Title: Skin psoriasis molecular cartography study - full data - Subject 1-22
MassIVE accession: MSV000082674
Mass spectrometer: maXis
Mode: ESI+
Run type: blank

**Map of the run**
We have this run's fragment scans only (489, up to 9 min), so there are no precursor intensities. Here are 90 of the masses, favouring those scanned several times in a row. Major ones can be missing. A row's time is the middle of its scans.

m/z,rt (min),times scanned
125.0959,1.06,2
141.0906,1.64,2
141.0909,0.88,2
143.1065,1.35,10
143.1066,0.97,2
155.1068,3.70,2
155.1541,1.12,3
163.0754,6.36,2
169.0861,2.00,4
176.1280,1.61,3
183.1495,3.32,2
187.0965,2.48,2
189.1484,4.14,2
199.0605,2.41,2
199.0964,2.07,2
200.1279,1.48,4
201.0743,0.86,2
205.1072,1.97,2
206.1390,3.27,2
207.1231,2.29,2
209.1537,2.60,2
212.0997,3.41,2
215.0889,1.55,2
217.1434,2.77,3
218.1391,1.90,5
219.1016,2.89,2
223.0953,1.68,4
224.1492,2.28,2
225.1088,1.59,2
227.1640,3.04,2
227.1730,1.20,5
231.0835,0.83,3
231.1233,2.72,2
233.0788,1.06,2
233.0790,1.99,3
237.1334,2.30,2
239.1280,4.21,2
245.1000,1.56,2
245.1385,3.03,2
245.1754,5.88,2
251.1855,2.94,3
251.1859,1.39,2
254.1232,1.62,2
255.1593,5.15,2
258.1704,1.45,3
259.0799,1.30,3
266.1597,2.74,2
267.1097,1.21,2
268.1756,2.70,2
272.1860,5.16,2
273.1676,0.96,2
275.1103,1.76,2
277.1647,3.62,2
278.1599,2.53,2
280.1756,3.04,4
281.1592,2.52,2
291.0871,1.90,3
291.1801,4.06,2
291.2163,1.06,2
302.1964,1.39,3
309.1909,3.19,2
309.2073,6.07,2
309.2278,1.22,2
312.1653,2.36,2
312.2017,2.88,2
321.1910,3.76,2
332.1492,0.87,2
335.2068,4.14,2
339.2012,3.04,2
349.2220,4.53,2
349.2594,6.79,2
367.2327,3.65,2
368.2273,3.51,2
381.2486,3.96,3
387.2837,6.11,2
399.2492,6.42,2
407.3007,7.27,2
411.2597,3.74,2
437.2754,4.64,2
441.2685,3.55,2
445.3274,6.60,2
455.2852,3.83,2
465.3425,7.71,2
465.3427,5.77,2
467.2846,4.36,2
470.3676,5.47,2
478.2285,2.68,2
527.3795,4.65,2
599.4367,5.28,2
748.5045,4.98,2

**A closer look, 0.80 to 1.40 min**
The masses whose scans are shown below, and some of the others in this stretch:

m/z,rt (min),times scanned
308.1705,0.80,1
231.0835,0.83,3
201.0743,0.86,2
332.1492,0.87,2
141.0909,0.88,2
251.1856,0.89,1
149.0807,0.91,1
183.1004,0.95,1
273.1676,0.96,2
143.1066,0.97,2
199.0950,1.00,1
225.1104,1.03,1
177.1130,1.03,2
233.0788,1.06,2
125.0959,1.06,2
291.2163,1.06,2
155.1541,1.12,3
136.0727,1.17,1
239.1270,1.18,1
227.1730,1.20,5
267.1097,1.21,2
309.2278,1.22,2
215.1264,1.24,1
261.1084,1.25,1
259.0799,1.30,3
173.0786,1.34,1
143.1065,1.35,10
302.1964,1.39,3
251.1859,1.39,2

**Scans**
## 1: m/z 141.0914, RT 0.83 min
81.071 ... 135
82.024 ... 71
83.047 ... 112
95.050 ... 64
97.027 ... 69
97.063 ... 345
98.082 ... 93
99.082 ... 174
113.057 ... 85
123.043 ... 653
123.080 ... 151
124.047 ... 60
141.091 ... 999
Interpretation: Ion C8H13O2+, likely [M+H]+ of C8H12O2; structure open.

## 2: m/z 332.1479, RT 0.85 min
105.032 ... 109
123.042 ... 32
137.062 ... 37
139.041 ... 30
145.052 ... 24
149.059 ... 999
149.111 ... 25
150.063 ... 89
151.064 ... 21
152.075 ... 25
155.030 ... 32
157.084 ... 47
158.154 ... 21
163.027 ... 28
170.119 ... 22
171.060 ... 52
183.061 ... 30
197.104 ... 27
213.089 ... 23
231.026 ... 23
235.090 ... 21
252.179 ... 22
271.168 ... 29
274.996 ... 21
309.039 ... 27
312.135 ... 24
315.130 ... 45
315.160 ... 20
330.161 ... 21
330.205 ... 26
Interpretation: Likely Diethylene glycol dibenzoate, O=C(OCCOCCOC(=O)c1ccccc1)c1ccccc1 (C18H18O5, [M+NH4]+). A better scan would help confirm this.
Peak assignments: 149.059 = C9H9O2+
Candidates for C18H18O5 [M+NH4]+, with the chance of each: Diethylene glycol dibenzoate, O=C(OCCOCCOC(=O)c1ccccc1)c1ccccc1: 0.73; none of these: 0.27

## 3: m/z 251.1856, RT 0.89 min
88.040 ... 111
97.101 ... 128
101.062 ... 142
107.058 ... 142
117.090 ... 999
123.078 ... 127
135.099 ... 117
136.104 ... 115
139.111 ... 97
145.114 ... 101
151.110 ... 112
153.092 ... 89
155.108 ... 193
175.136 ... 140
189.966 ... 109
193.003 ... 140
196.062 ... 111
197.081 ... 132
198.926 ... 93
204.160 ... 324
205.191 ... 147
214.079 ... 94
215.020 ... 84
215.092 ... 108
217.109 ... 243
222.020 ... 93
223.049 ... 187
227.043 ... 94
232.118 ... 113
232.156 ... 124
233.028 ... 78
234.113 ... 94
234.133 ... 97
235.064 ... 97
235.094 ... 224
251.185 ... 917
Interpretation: Not annotated.

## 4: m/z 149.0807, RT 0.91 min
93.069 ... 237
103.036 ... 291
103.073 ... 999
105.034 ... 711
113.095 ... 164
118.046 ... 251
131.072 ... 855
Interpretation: Ion formula probably C6H13O4+. A better scan would help confirm this.

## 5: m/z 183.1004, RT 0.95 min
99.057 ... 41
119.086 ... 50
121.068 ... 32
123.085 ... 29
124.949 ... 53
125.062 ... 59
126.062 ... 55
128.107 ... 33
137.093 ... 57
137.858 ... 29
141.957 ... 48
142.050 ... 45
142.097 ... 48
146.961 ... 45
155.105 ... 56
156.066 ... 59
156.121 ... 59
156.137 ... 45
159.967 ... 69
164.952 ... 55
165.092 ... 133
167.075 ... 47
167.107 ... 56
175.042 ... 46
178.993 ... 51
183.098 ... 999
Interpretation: Precursor loses CO to 155.105. Low-mass fragments fit 119.086 C9H11+.

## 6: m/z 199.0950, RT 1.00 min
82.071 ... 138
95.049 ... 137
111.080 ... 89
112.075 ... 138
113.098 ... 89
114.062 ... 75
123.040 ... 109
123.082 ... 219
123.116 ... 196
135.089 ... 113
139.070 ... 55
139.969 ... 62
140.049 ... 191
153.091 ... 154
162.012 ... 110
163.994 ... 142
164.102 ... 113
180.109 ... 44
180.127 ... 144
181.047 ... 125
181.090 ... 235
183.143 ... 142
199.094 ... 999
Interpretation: Ion formula probably C8H16NaO4+. This ion alone may not settle the call.

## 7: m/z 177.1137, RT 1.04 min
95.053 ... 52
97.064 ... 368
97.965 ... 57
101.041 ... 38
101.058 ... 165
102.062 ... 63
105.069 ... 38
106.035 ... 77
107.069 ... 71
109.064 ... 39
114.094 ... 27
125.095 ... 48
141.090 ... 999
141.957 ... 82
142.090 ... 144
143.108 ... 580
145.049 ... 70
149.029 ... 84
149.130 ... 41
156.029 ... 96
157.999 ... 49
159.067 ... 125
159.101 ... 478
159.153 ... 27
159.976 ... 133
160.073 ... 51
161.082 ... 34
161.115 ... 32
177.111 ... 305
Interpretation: Ion C8H17O4+, likely [M+H]+ of C8H16O4; structure open.
Peak assignments: 177.111 = precursor; 159.101 = C8H15O3+ (loss of H2O); 141.090 = C8H13O2+ (loss of 2 H2O); 107.069 = C4H11O3+ (loss of C4H6O); 101.058 = C5H9O2+ (loss of C3H8O2); 97.064 = C6H9O+

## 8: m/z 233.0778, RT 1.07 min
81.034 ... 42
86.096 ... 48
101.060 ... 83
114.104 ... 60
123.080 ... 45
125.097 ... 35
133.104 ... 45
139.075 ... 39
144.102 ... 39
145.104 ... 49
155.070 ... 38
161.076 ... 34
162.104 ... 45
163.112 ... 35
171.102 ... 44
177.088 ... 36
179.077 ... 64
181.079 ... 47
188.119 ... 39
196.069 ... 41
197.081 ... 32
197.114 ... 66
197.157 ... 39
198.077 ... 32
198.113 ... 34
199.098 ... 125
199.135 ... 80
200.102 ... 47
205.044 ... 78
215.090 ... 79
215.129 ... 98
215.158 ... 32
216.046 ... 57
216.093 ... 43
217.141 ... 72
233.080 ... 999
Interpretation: Low-mass fragments fit 101.060 C5H9O2+, 86.096 C5H12N+.

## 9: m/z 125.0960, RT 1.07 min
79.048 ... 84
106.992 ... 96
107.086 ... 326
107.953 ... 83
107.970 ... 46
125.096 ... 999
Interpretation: Ion C8H13O+, likely [M+H]+ of C8H12O; structure open.
Peak assignments: 125.096 = precursor; 107.086 = C8H11+ (loss of H2O)

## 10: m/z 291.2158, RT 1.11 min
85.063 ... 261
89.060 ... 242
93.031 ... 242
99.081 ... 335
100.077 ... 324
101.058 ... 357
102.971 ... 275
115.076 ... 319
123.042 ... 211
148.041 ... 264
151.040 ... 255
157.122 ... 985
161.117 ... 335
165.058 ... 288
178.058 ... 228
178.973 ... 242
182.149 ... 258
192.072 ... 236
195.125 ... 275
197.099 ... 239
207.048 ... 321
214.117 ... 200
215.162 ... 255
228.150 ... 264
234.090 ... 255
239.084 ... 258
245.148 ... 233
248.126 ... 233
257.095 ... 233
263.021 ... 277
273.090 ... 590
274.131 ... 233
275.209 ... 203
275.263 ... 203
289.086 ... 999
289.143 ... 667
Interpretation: Low-mass fragments fit 115.076 C6H11O2+, 99.081 C6H11O+, 89.060 C4H9O2+.

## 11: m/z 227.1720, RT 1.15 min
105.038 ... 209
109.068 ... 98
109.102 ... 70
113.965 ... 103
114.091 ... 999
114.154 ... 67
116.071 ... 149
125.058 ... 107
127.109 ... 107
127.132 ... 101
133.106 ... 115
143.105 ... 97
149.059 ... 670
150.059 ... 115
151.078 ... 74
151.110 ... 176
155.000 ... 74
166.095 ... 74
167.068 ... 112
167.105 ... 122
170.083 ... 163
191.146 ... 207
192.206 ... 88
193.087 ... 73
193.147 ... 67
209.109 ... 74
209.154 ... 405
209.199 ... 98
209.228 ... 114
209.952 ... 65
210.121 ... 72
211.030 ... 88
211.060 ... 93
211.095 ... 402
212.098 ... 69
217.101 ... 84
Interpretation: Possibly a dimer of the ion at 114.091.

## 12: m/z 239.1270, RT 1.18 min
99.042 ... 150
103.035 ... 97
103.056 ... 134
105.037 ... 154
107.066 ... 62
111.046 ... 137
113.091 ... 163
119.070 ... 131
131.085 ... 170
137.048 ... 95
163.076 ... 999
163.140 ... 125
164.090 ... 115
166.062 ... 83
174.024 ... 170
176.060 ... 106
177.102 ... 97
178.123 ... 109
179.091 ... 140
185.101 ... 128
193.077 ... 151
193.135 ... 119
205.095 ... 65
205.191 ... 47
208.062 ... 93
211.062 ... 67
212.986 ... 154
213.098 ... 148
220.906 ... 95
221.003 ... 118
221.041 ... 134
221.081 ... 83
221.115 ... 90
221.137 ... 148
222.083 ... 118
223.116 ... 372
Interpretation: Ion C13H19O4+, likely [M+H]+ of C13H18O4; structure open. Much of the strong signal is not assigned to this ion.

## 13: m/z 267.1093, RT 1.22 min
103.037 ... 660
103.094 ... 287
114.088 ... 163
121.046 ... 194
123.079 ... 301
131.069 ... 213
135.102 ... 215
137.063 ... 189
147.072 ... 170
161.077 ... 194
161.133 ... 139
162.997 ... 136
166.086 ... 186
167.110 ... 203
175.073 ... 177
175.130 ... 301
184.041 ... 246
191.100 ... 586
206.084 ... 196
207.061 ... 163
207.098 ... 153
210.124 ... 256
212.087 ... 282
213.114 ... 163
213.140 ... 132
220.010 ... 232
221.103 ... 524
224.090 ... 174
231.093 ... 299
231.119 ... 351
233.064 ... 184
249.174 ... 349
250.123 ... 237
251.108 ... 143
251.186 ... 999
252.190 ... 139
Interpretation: Precursor loses CH2O2 to 221.103. Low-mass fragments fit 135.102 C6H15O3+.

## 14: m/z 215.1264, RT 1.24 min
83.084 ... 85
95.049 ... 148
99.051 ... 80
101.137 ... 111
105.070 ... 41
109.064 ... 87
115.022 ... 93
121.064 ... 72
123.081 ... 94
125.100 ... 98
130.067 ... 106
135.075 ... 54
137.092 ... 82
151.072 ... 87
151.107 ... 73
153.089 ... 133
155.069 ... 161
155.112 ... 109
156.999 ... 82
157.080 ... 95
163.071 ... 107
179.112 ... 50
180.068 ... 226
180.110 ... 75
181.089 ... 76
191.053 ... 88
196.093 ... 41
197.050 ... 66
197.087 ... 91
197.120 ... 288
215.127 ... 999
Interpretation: Precursor loses C5H8O4 to 83.084. Low-mass fragments fit 123.081 C8H11O+, 83.084 C6H11+.

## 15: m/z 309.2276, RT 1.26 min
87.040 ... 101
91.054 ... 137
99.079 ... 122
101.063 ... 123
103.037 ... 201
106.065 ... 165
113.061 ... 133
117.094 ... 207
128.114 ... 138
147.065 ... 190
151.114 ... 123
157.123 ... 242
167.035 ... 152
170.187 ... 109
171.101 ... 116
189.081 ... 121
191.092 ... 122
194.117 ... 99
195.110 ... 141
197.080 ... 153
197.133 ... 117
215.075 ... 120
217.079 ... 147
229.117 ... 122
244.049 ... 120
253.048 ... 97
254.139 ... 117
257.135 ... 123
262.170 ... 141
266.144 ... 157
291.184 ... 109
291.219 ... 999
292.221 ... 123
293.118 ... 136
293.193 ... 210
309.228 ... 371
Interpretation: Ion formula probably C15H33O6+. The call may need more than this one scan. Much of the strong signal is not assigned to this ion.

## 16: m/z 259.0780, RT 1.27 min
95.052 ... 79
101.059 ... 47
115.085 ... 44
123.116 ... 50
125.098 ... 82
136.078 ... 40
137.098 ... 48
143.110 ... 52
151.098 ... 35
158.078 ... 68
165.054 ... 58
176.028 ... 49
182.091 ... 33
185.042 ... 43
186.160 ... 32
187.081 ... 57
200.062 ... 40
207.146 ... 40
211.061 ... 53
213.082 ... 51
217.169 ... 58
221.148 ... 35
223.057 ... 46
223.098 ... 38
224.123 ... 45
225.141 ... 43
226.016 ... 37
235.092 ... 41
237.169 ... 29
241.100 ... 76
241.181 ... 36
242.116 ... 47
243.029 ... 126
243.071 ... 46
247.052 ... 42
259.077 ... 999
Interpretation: Precursor loses 2 H2O to 223.057.

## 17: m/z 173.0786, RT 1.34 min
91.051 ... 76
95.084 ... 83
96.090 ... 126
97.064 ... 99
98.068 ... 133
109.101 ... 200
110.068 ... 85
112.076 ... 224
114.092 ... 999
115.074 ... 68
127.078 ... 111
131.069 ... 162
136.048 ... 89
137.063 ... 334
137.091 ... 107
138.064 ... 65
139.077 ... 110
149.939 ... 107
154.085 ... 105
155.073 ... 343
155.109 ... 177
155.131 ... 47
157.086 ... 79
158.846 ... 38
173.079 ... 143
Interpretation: Ion formula probably C6H14NaO4+. The call may need more than this one scan. Much of the strong signal is not assigned to this ion.

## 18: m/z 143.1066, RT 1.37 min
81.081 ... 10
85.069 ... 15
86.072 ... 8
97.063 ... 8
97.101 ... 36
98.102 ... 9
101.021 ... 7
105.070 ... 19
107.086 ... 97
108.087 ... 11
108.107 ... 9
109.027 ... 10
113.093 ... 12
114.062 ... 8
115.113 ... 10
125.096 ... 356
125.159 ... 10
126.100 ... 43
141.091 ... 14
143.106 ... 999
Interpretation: Ion C8H15O2+, likely [M+H]+ of C8H14O2; structure open. Likely class: Lactones. A better scan would help confirm this.
Peak assignments: 143.106 = precursor; 125.096 = C8H13O+ (loss of H2O); 107.086 = C8H11+ (loss of 2 H2O); 97.101 = C7H13+ (loss of CH2O2)
Candidates for C8H14O2 [M+H]+, with the chance of each: CCCC1CCCC(=O)O1: 0.34; gamma-Octanolactone, CCCCC1CCC(=O)O1: 0.11; none of these: 0.55

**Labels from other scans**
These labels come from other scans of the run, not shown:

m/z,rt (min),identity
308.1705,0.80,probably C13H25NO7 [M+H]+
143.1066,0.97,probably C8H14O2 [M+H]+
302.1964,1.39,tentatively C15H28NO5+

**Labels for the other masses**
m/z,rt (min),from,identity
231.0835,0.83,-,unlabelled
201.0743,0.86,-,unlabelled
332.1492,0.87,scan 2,"likely Diethylene glycol dibenzoate, C18H18O5 [M+NH4]+, usually a lab contaminant"
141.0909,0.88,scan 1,probably C8H12O2 [M+H]+
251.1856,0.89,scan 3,unlabelled
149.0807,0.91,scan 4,tentatively C6H13O4+
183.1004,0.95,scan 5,unlabelled
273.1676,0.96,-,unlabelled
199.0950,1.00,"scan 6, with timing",probably [M+Na]+ of the molecule that gives 177.1130 (C8H16O4)
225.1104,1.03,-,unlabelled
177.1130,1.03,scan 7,probably C8H16O4 [M+H]+
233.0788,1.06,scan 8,unlabelled
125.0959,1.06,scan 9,probably C8H12O [M+H]+
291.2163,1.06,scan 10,unlabelled
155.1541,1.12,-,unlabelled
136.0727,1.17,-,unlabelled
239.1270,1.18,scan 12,probably C13H18O4 [M+H]+ (the spectrum may be mixed)
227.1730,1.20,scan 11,unlabelled
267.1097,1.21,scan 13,unlabelled
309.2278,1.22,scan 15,tentatively C15H33O6+ (the spectrum may be mixed)
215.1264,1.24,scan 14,unlabelled
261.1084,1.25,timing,probably [M+Na]+ of the molecule that gives 239.1270 (C13H18O4)
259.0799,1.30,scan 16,unlabelled
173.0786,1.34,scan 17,tentatively C6H14NaO4+ (the spectrum may be mixed)
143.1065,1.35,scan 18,probably C8H14O2 [M+H]+
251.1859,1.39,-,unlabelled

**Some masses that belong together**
- At 1.03 min, 2 masses probably come from one molecule, C8H16O4: 177.1130 [M+H]+ and 199.0950 [M+Na]+.
- At 1.18 min, 2 masses probably come from one molecule, C13H18O4: 239.1270 [M+H]+ and 261.1084 [M+Na]+.